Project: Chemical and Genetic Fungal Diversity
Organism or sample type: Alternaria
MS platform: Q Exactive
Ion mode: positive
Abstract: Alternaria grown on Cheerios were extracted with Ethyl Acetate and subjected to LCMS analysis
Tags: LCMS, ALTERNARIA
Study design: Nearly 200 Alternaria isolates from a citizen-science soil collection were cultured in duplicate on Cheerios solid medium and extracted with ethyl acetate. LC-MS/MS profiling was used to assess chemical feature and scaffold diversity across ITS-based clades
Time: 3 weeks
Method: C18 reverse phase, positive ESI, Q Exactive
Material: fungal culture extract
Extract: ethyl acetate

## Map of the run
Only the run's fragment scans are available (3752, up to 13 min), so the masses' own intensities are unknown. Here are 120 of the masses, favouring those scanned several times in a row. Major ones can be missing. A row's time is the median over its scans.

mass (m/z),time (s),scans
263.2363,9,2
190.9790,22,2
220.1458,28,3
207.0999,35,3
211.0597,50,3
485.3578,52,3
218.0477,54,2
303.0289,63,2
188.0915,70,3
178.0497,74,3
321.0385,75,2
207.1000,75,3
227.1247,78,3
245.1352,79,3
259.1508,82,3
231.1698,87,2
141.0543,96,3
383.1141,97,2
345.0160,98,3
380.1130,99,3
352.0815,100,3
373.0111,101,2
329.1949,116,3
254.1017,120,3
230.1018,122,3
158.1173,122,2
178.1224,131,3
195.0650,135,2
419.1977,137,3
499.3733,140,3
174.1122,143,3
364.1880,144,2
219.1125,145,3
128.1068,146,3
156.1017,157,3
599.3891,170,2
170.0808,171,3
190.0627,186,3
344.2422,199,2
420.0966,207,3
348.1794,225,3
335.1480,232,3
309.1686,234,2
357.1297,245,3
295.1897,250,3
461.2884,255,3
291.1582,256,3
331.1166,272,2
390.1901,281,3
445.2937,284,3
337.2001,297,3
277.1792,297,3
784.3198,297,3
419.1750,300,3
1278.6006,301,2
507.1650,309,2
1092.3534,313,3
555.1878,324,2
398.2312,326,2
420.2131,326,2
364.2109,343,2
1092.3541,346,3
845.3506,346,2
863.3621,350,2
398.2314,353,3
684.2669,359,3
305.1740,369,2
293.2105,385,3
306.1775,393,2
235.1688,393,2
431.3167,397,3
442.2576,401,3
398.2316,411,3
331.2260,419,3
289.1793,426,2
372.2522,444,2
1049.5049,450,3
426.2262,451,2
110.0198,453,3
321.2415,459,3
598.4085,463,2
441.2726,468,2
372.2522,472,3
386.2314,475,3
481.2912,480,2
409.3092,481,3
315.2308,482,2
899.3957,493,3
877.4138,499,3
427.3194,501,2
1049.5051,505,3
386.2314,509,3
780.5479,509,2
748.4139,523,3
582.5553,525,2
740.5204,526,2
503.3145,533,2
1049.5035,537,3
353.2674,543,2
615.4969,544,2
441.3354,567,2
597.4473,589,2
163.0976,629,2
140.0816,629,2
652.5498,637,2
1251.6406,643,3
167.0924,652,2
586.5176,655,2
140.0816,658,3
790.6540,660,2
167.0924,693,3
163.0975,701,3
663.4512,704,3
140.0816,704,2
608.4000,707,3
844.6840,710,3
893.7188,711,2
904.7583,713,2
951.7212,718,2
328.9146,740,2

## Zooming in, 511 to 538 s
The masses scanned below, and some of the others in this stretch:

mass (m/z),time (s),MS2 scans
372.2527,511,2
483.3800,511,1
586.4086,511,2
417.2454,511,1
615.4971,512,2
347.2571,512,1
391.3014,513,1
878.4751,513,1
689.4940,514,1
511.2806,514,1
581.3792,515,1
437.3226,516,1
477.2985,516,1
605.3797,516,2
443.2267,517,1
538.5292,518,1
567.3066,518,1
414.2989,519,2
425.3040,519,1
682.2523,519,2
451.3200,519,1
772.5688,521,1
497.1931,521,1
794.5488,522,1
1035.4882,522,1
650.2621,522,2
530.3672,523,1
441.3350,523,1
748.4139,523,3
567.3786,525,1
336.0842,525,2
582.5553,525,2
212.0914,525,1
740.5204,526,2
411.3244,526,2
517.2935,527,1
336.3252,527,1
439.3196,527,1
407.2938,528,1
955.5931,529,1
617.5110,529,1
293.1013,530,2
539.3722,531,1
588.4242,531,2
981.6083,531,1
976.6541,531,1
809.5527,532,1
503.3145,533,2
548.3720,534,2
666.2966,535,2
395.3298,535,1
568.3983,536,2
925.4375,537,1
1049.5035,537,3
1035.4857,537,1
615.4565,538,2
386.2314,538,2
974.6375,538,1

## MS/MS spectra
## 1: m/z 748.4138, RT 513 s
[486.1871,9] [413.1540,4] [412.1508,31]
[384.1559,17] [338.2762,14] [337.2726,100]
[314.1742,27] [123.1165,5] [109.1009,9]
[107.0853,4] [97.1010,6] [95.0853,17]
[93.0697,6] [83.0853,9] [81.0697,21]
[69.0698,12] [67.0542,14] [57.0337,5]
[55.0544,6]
Candidate ion formulas, none certain: C42H58N3O9+, score 0.11. Low-mass fragments fit 109.1009 C8H13+, 97.1010 C7H13+, 95.0853 C7H11+, 93.0697 C7H9+, 83.0853 C6H11+, 81.0697 C6H9+, 69.0698 C5H9+, 67.0542 C5H7+, 55.0544 C4H7+.

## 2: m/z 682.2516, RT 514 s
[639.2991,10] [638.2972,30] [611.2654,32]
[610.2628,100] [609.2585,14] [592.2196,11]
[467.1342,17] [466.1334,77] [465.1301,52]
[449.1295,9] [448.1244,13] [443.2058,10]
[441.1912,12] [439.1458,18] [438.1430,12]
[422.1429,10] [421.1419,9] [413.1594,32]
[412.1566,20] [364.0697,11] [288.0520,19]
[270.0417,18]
Unassigned.

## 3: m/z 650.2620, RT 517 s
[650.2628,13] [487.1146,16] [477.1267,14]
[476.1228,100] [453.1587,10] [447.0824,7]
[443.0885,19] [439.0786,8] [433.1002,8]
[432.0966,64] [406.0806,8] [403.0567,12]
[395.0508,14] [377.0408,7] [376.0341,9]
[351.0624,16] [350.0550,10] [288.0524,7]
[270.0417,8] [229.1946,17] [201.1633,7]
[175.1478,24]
No annotation.

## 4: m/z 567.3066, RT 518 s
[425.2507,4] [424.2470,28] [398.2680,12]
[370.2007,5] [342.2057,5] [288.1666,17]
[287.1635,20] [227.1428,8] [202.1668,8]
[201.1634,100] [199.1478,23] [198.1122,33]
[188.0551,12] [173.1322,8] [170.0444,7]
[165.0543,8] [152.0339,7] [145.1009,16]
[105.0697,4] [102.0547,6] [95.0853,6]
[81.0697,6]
Best ion formula, uncertain: C32H43N2O7+.
Annotated peaks: m/z 81.0697 C6H9+ | m/z 95.0853 C7H11+ | m/z 102.0547 C4H8NO2+ | m/z 105.0697 C8H9+ | m/z 145.1009 C11H13+ | m/z 152.0339 C7H6NO3+ | m/z 165.0543 C9H9O3+ | m/z 170.0444 C7H8NO4+ | m/z 173.1322 C13H17+ | m/z 188.0551 C7H10NO5+ | m/z 198.1122 C10H16NO3+ | m/z 199.1478 C15H19+ | m/z 201.1634 C15H21+ | m/z 227.1428 C16H19O+ | m/z 287.1635 C18H23O3+ | m/z 342.2057 C21H28NO3+ | m/z 370.2007 C22H28NO4+ | m/z 398.2680 C25H36NO3+ | m/z 424.2470 C26H34NO4+

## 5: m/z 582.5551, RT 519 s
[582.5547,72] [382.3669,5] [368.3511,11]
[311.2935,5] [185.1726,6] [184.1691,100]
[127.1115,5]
Best ion formula, uncertain: C35H72N3O3+. A better scan would help confirm this.
Annotated peaks: m/z 127.1115 C8H15O+ | m/z 184.1691 C11H22NO+ | m/z 311.2935 C20H39O2+ | m/z 368.3511 C23H46NO2+ | m/z 382.3669 C24H48NO2+ | m/z 582.5547 C35H72N3O3+ precursor

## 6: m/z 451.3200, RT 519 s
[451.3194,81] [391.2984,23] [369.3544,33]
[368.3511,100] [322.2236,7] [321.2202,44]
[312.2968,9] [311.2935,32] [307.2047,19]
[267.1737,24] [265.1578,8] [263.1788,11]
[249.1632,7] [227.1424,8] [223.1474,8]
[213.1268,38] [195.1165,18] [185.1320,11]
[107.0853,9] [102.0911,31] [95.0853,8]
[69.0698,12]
Best ion formula, uncertain: C30H43O3+.
Annotated peaks: m/z 69.0698 C5H9+ | m/z 95.0853 C7H11+ | m/z 107.0853 C8H11+ | m/z 185.1320 C14H17+ | m/z 195.1165 C15H15+ | m/z 213.1268 C15H17O+ | m/z 223.1474 C17H19+ | m/z 227.1424 C16H19O+ | m/z 249.1632 C19H21+ | m/z 263.1788 C20H23+ | m/z 265.1578 C19H21O+ | m/z 267.1737 C19H23O+ | m/z 307.2047 C22H27O+ | m/z 321.2202 C23H29O+ | m/z 391.2984 C28H39O+ | m/z 451.3194 C30H43O3+ precursor

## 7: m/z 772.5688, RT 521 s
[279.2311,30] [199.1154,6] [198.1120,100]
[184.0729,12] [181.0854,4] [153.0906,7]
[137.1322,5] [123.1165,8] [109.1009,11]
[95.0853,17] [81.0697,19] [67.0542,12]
Low-mass fragments fit 153.0906 C9H13O2+, 123.1165 C9H15+, 109.1009 C8H13+, 95.0853 C7H11+, 81.0697 C6H9+, 67.0542 C5H7+.

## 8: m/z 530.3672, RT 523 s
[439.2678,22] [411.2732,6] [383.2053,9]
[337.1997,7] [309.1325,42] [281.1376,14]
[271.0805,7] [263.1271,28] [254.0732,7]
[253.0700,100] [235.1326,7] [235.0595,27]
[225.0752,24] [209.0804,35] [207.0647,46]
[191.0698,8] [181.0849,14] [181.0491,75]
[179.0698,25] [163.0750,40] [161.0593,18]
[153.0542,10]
C28H52NO8+; most likely C28H48O8 as [M+NH4]+. No structure assigned.
Annotated peaks: m/z 153.0542 C8H9O3+ | m/z 161.0593 C10H9O2+ | m/z 163.0750 C10H11O2+ | m/z 179.0698 C10H11O3+ | m/z 181.0491 C9H9O4+ | m/z 181.0849 C10H13O3+ | m/z 191.0698 C11H11O3+ | m/z 207.0647 C11H11O4+ | m/z 209.0804 C11H13O4+ | m/z 225.0752 C11H13O5+ | m/z 235.0595 C12H11O5+ | m/z 235.1326 C14H19O3+ | m/z 253.0700 C12H13O6+ | m/z 263.1271 C15H19O4+ | m/z 271.0805 C12H15O7+ | m/z 281.1376 C15H21O5+ | m/z 411.2732 C23H39O6+

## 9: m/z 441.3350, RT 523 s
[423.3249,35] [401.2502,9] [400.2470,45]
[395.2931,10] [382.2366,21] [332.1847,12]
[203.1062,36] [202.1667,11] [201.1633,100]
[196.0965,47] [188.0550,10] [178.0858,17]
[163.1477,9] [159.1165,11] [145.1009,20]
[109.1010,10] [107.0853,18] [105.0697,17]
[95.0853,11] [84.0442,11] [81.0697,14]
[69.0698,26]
Ion formula C29H45O3+; adduct and structure open. A better scan would help confirm this.
Annotated peaks: m/z 69.0698 C5H9+ | m/z 81.0697 C6H9+ | m/z 95.0853 C7H11+ | m/z 105.0697 C8H9+ | m/z 107.0853 C8H11+ | m/z 109.1010 C8H13+ | m/z 145.1009 C11H13+ | m/z 159.1165 C12H15+ | m/z 163.1477 C12H19+ | m/z 201.1633 C15H21+ | m/z 203.1062 C13H15O2+ | m/z 395.2931 C27H39O2+ | m/z 423.3249 C29H43O2+

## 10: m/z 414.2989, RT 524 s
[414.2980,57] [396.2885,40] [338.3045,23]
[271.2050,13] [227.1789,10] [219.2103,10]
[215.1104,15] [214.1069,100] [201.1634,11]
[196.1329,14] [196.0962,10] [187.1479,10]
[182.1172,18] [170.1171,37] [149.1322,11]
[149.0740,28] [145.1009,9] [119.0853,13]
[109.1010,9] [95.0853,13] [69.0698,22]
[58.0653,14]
C26H40NO3+; most likely C26H39NO3 as [M+H]+. No structure assigned.
Annotated peaks: m/z 58.0653 C3H8N+ | m/z 69.0698 C5H9+ | m/z 95.0853 C7H11+ | m/z 109.1010 C8H13+ | m/z 119.0853 C9H11+ | m/z 145.1009 C11H13+ | m/z 149.1322 C11H17+ | m/z 170.1171 C9H16NO2+ | m/z 182.1172 C10H16NO2+ | m/z 187.1479 C14H19+ | m/z 196.0962 C10H14NO3+ | m/z 196.1329 C11H18NO2+ | m/z 201.1634 C15H21+ | m/z 219.2103 C16H27+ | m/z 227.1789 C17H23+ | m/z 271.2050 C19H27O+ | m/z 396.2885 C26H38NO2+ | m/z 414.2980 C26H40NO3+ precursor
Candidates for C26H39NO3 [M+H]+, with the chance of each: CC=C(C)C1C=CC2CC(C)CC(C)C2C1C(O)=C1C(=O)C(C(C)CC)N(C)C1=O 8% | Trichobotrysin E, CC=C(C)C1C(C)=CC2CCCC(C)C2C1C(O)=C1C(=O)C(C(C)CC)N(C)C1=O 6% | none of these 86%

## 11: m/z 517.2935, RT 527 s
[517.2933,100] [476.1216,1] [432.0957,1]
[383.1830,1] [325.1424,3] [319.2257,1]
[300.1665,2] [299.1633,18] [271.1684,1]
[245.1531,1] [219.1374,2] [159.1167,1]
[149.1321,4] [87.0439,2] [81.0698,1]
Candidate ion formulas, none certain: C33H41O5+, score 0.62. If C33H41O5+: peaks explained: 325.1424 C20H21O4+, 319.2257 C20H31O3+, 299.1633 C19H23O3+, 271.1684 C18H23O2+, 245.1531 C16H21O2+, 219.1374 C14H19O2+, 159.1167 C12H15+, 149.1321 C11H17+, 87.0439 C4H7O2+, 81.0698 C6H9+.

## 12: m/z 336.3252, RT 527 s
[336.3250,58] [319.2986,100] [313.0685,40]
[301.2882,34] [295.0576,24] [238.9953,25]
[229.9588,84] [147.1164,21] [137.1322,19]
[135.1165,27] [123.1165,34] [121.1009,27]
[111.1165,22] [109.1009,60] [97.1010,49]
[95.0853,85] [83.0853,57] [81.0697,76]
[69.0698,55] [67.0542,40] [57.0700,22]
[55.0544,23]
A weak lead: FA 22:2 amide, C22H41NO, [M+H]+.
Annotated peaks: m/z 55.0544 C4H7+ | m/z 57.0700 C4H9+ | m/z 67.0542 C5H7+ | m/z 69.0698 C5H9+ | m/z 81.0697 C6H9+ | m/z 83.0853 C6H11+ | m/z 95.0853 C7H11+ | m/z 97.1010 C7H13+ | m/z 109.1009 C8H13+ | m/z 111.1165 C8H15+ | m/z 121.1009 C9H13+ | m/z 123.1165 C9H15+ | m/z 135.1165 C10H15+ | m/z 137.1322 C10H17+ | m/z 147.1164 C11H15+ | m/z 301.2882 C22H37+ | m/z 319.2986 C22H39O+ | m/z 336.3250 C22H42NO+ precursor

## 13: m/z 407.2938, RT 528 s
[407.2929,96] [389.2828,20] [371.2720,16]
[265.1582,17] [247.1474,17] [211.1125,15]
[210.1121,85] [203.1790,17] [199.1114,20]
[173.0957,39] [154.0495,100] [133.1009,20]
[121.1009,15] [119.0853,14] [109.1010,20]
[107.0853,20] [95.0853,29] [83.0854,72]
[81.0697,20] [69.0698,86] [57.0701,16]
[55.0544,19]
Best ion formula, uncertain: C28H39O2+. A better scan would help confirm this.
Annotated peaks: m/z 55.0544 C4H7+ | m/z 57.0701 C4H9+ | m/z 69.0698 C5H9+ | m/z 81.0697 C6H9+ | m/z 83.0854 C6H11+ | m/z 95.0853 C7H11+ | m/z 107.0853 C8H11+ | m/z 109.1010 C8H13+ | m/z 119.0853 C9H11+ | m/z 121.1009 C9H13+ | m/z 133.1009 C10H13+ | m/z 173.0957 C12H13O+ | m/z 199.1114 C14H15O+ | m/z 203.1790 C15H23+ | m/z 247.1474 C19H19+ | m/z 265.1582 C19H21O+ | m/z 371.2720 C28H35+ | m/z 389.2828 C28H37O+ | m/z 407.2929 C28H39O2+ precursor

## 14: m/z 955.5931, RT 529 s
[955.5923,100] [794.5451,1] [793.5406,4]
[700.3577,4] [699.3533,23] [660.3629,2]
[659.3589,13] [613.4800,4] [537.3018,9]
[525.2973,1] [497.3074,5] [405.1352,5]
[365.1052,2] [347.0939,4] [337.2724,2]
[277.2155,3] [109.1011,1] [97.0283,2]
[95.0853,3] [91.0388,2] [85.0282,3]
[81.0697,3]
Mass differences fit C6H10O5 to 793.5406. Low-mass fragments fit 109.1011 C8H13+, 97.0283 C5H5O2+, 95.0853 C7H11+, 91.0388 C3H7O3+, 85.0282 C4H5O2+, 81.0697 C6H9+.

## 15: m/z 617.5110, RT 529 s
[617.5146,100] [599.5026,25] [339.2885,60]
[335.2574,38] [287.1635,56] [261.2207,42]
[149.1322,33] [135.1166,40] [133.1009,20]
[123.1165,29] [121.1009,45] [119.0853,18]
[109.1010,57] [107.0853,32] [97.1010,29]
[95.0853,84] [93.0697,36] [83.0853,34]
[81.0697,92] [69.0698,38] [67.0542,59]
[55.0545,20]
Best ion formula, uncertain: C39H69O5+.
Annotated peaks: m/z 55.0545 C4H7+ | m/z 67.0542 C5H7+ | m/z 69.0698 C5H9+ | m/z 81.0697 C6H9+ | m/z 83.0853 C6H11+ | m/z 93.0697 C7H9+ | m/z 95.0853 C7H11+ | m/z 97.1010 C7H13+ | m/z 107.0853 C8H11+ | m/z 109.1010 C8H13+ | m/z 119.0853 C9H11+ | m/z 121.1009 C9H13+ | m/z 123.1165 C9H15+ | m/z 133.1009 C10H13+ | m/z 135.1166 C10H15+ | m/z 149.1322 C11H17+ | m/z 261.2207 C18H29O+ | m/z 287.1635 C18H23O3+ | m/z 335.2574 C21H35O3+ | m/z 339.2885 C21H39O3+ | m/z 599.5026 C39H67O4+ | m/z 617.5146 C39H69O5+ precursor

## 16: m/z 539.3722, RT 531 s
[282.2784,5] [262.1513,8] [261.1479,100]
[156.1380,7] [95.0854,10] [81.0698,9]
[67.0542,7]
Best ion formula, uncertain: C34H51O5+.
Annotated peaks: m/z 67.0542 C5H7+ | m/z 81.0698 C6H9+ | m/z 95.0854 C7H11+ | m/z 261.1479 C16H21O3+

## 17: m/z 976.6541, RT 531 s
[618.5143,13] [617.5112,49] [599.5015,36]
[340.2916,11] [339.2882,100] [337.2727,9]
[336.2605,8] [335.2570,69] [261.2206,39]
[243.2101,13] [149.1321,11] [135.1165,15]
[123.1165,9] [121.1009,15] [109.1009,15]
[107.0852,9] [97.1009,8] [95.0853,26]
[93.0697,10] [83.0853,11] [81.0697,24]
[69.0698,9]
Low-mass fragments fit 149.1321 C11H17+, 135.1165 C10H15+, 123.1165 C9H15+, 121.1009 C9H13+, 109.1009 C8H13+, 107.0852 C8H11+, 97.1009 C7H13+, 95.0853 C7H11+, 93.0697 C7H9+, 83.0853 C6H11+, 81.0697 C6H9+, 69.0698 C5H9+.

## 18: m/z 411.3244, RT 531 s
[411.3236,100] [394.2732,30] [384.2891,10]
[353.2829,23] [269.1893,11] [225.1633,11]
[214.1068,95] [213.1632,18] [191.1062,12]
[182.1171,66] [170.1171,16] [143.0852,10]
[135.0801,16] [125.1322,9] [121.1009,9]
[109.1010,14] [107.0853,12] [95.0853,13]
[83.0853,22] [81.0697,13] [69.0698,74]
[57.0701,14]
Ion formula C28H43O2+; adduct and structure open. A better scan would help confirm this.
Annotated peaks: m/z 57.0701 C4H9+ | m/z 69.0698 C5H9+ | m/z 81.0697 C6H9+ | m/z 83.0853 C6H11+ | m/z 95.0853 C7H11+ | m/z 107.0853 C8H11+ | m/z 109.1010 C8H13+ | m/z 121.1009 C9H13+ | m/z 125.1322 C9H17+ | m/z 135.0801 C9H11O+ | m/z 143.0852 C11H11+ | m/z 191.1062 C12H15O2+ | m/z 213.1632 C16H21+ | m/z 225.1633 C17H21+ | m/z 269.1893 C19H25O+ | m/z 353.2829 C25H37O+ | m/z 411.3236 C28H43O2+ precursor

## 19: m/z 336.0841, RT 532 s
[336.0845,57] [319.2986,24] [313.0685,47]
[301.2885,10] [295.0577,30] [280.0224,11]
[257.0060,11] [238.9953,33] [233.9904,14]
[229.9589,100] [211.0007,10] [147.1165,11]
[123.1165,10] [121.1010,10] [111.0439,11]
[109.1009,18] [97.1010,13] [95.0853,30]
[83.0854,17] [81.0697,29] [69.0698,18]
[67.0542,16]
Mass differences fit C4H8 to 280.0224. Low-mass fragments fit 123.1165 C9H15+, 121.1010 C9H13+, 111.0439 C6H7O2+, 109.1009 C8H13+, 97.1010 C7H13+, 95.0853 C7H11+, 83.0854 C6H11+, 81.0697 C6H9+, 69.0698 C5H9+, 67.0542 C5H7+.

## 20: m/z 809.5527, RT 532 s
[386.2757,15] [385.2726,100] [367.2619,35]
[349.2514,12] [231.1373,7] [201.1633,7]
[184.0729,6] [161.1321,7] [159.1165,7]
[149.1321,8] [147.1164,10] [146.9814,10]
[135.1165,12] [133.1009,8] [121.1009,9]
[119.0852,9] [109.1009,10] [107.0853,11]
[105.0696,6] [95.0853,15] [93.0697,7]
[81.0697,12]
Low-mass fragments fit 161.1321 C12H17+, 159.1165 C12H15+, 149.1321 C11H17+, 147.1164 C11H15+, 135.1165 C10H15+, 133.1009 C10H13+, 121.1009 C9H13+, 119.0852 C9H11+, 109.1009 C8H13+, 107.0853 C8H11+, 105.0696 C8H9+, 95.0853 C7H11+, 93.0697 C7H9+, 81.0697 C6H9+.

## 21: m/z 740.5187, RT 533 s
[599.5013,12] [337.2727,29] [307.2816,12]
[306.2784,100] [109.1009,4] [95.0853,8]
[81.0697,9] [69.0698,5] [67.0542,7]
Tentatively LNAPE 18:2/N-18:2, CCCCCC=CCC=CCCCCCCCC(=O)NCCOP(=O)(O)OCC(O)COC(=O)CCCCCCCC=CCC=CCCCCC or a related isomer (C41H74NO8P, [M+H]+). Likely class: Glycerophospholipids.
Annotated peaks: m/z 67.0542 C5H7+ | m/z 69.0698 C5H9+ | m/z 81.0697 C6H9+ | m/z 95.0853 C7H11+ | m/z 109.1009 C8H13+ | m/z 306.2784 C20H36NO+ | m/z 337.2727 C21H37O3+ | m/z 599.5013 C39H67O4+

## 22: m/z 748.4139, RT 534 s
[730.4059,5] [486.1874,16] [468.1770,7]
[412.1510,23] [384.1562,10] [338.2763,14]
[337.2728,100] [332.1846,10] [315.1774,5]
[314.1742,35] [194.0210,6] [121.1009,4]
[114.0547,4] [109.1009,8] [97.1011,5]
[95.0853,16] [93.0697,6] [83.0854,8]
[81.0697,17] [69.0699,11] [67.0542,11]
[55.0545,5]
Candidate ion formulas, none certain: C40H59N3NaO9+, score 0.22. Low-mass fragments fit 109.1009 C8H13+, 97.1011 C7H13+, 95.0853 C7H11+, 93.0697 C7H9+, 83.0854 C6H11+, 81.0697 C6H9+, 69.0699 C5H9+, 67.0542 C5H7+.

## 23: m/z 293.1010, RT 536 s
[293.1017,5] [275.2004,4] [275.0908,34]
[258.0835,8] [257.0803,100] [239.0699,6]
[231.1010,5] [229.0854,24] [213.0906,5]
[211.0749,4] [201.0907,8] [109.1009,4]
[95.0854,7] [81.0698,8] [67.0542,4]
[M+H]+ of C15H16O6. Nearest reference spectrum Altenuene, COc1cc(O)c2c(c1)C1=CC(O)C(O)CC1(C)OC2=O; the fit is partial, so an isomer is as likely.
Annotated peaks: m/z 201.0907 C13H13O2+ | m/z 211.0749 C14H11O2+ | m/z 213.0906 C14H13O2+ | m/z 229.0854 C14H13O3+ | m/z 231.1010 C14H15O3+ | m/z 239.0699 C15H11O3+ | m/z 257.0803 C15H13O4+ | m/z 275.0908 C15H15O5+ | m/z 293.1017 C15H17O6+ precursor

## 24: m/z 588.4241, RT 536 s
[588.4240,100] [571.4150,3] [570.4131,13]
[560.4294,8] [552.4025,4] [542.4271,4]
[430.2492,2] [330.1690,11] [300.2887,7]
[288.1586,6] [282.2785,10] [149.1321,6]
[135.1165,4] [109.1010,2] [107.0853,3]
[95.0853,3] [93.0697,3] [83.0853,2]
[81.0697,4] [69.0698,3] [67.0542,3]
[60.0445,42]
Best ion formula, uncertain: C35H58NO6+.
Annotated peaks: m/z 60.0445 C2H6NO+ | m/z 67.0542 C5H7+ | m/z 69.0698 C5H9+ | m/z 81.0697 C6H9+ | m/z 83.0853 C6H11+ | m/z 93.0697 C7H9+ | m/z 95.0853 C7H11+ | m/z 107.0853 C8H11+ | m/z 109.1010 C8H13+ | m/z 135.1165 C10H15+ | m/z 149.1321 C11H17+ | m/z 282.2785 C18H36NO+ | m/z 288.1586 C17H22NO3+ | m/z 300.2887 C18H38NO2+ | m/z 330.1690 C19H24NO4+ | m/z 552.4025 C35H54NO4+ | m/z 560.4294 C34H58NO5+ | m/z 570.4131 C35H56NO5+ | m/z 588.4240 C35H58NO6+ precursor

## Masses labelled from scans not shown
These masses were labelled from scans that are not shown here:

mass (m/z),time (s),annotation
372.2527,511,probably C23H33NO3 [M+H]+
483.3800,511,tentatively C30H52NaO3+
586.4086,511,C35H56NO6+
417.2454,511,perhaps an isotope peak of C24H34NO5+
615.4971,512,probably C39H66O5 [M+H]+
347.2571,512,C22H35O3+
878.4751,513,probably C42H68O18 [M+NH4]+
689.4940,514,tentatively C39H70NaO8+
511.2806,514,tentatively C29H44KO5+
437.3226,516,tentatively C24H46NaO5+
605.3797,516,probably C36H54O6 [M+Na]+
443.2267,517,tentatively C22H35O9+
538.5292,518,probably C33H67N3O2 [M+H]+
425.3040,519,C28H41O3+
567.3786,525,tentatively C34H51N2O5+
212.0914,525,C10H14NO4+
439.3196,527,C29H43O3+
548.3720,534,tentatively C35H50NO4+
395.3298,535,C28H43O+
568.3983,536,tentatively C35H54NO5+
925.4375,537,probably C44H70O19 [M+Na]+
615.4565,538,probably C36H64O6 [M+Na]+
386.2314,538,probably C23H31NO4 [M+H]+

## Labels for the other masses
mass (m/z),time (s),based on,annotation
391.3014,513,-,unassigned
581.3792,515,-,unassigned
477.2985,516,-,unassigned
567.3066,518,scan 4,tentatively C32H43N2O7+
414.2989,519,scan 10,probably C26H39NO3 [M+H]+
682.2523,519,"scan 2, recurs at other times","unassigned (perhaps background, or a peak's tail)"
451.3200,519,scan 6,tentatively C30H43O3+
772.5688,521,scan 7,unassigned
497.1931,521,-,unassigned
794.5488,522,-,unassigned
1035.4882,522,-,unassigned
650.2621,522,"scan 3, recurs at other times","unassigned (perhaps background, or a peak's tail)"
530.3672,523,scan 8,probably C28H48O8 [M+NH4]+
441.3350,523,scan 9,probably C29H45O3+
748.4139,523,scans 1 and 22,unassigned
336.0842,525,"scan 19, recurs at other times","unassigned (perhaps background, or a peak's tail)"
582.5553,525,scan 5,tentatively C35H72N3O3+
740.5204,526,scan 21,"tentatively LNAPE 18:2/N-18:2 or an isomer, C41H74NO8P [M+H]+"
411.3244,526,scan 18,probably C28H43O2+
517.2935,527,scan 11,unassigned
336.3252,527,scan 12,"tentatively FA 22:2 amide, C22H41NO [M+H]+, usually a lab contaminant"
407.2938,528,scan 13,tentatively C28H39O2+
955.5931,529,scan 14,unassigned
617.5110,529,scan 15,tentatively C39H69O5+
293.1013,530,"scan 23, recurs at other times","tentatively Altenuene or an isomer, C15H16O6 [M+H]+ (perhaps background, or a peak's tail)"
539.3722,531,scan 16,tentatively C34H51O5+
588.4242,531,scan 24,tentatively C35H58NO6+
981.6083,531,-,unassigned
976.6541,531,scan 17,unassigned
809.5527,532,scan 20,unassigned
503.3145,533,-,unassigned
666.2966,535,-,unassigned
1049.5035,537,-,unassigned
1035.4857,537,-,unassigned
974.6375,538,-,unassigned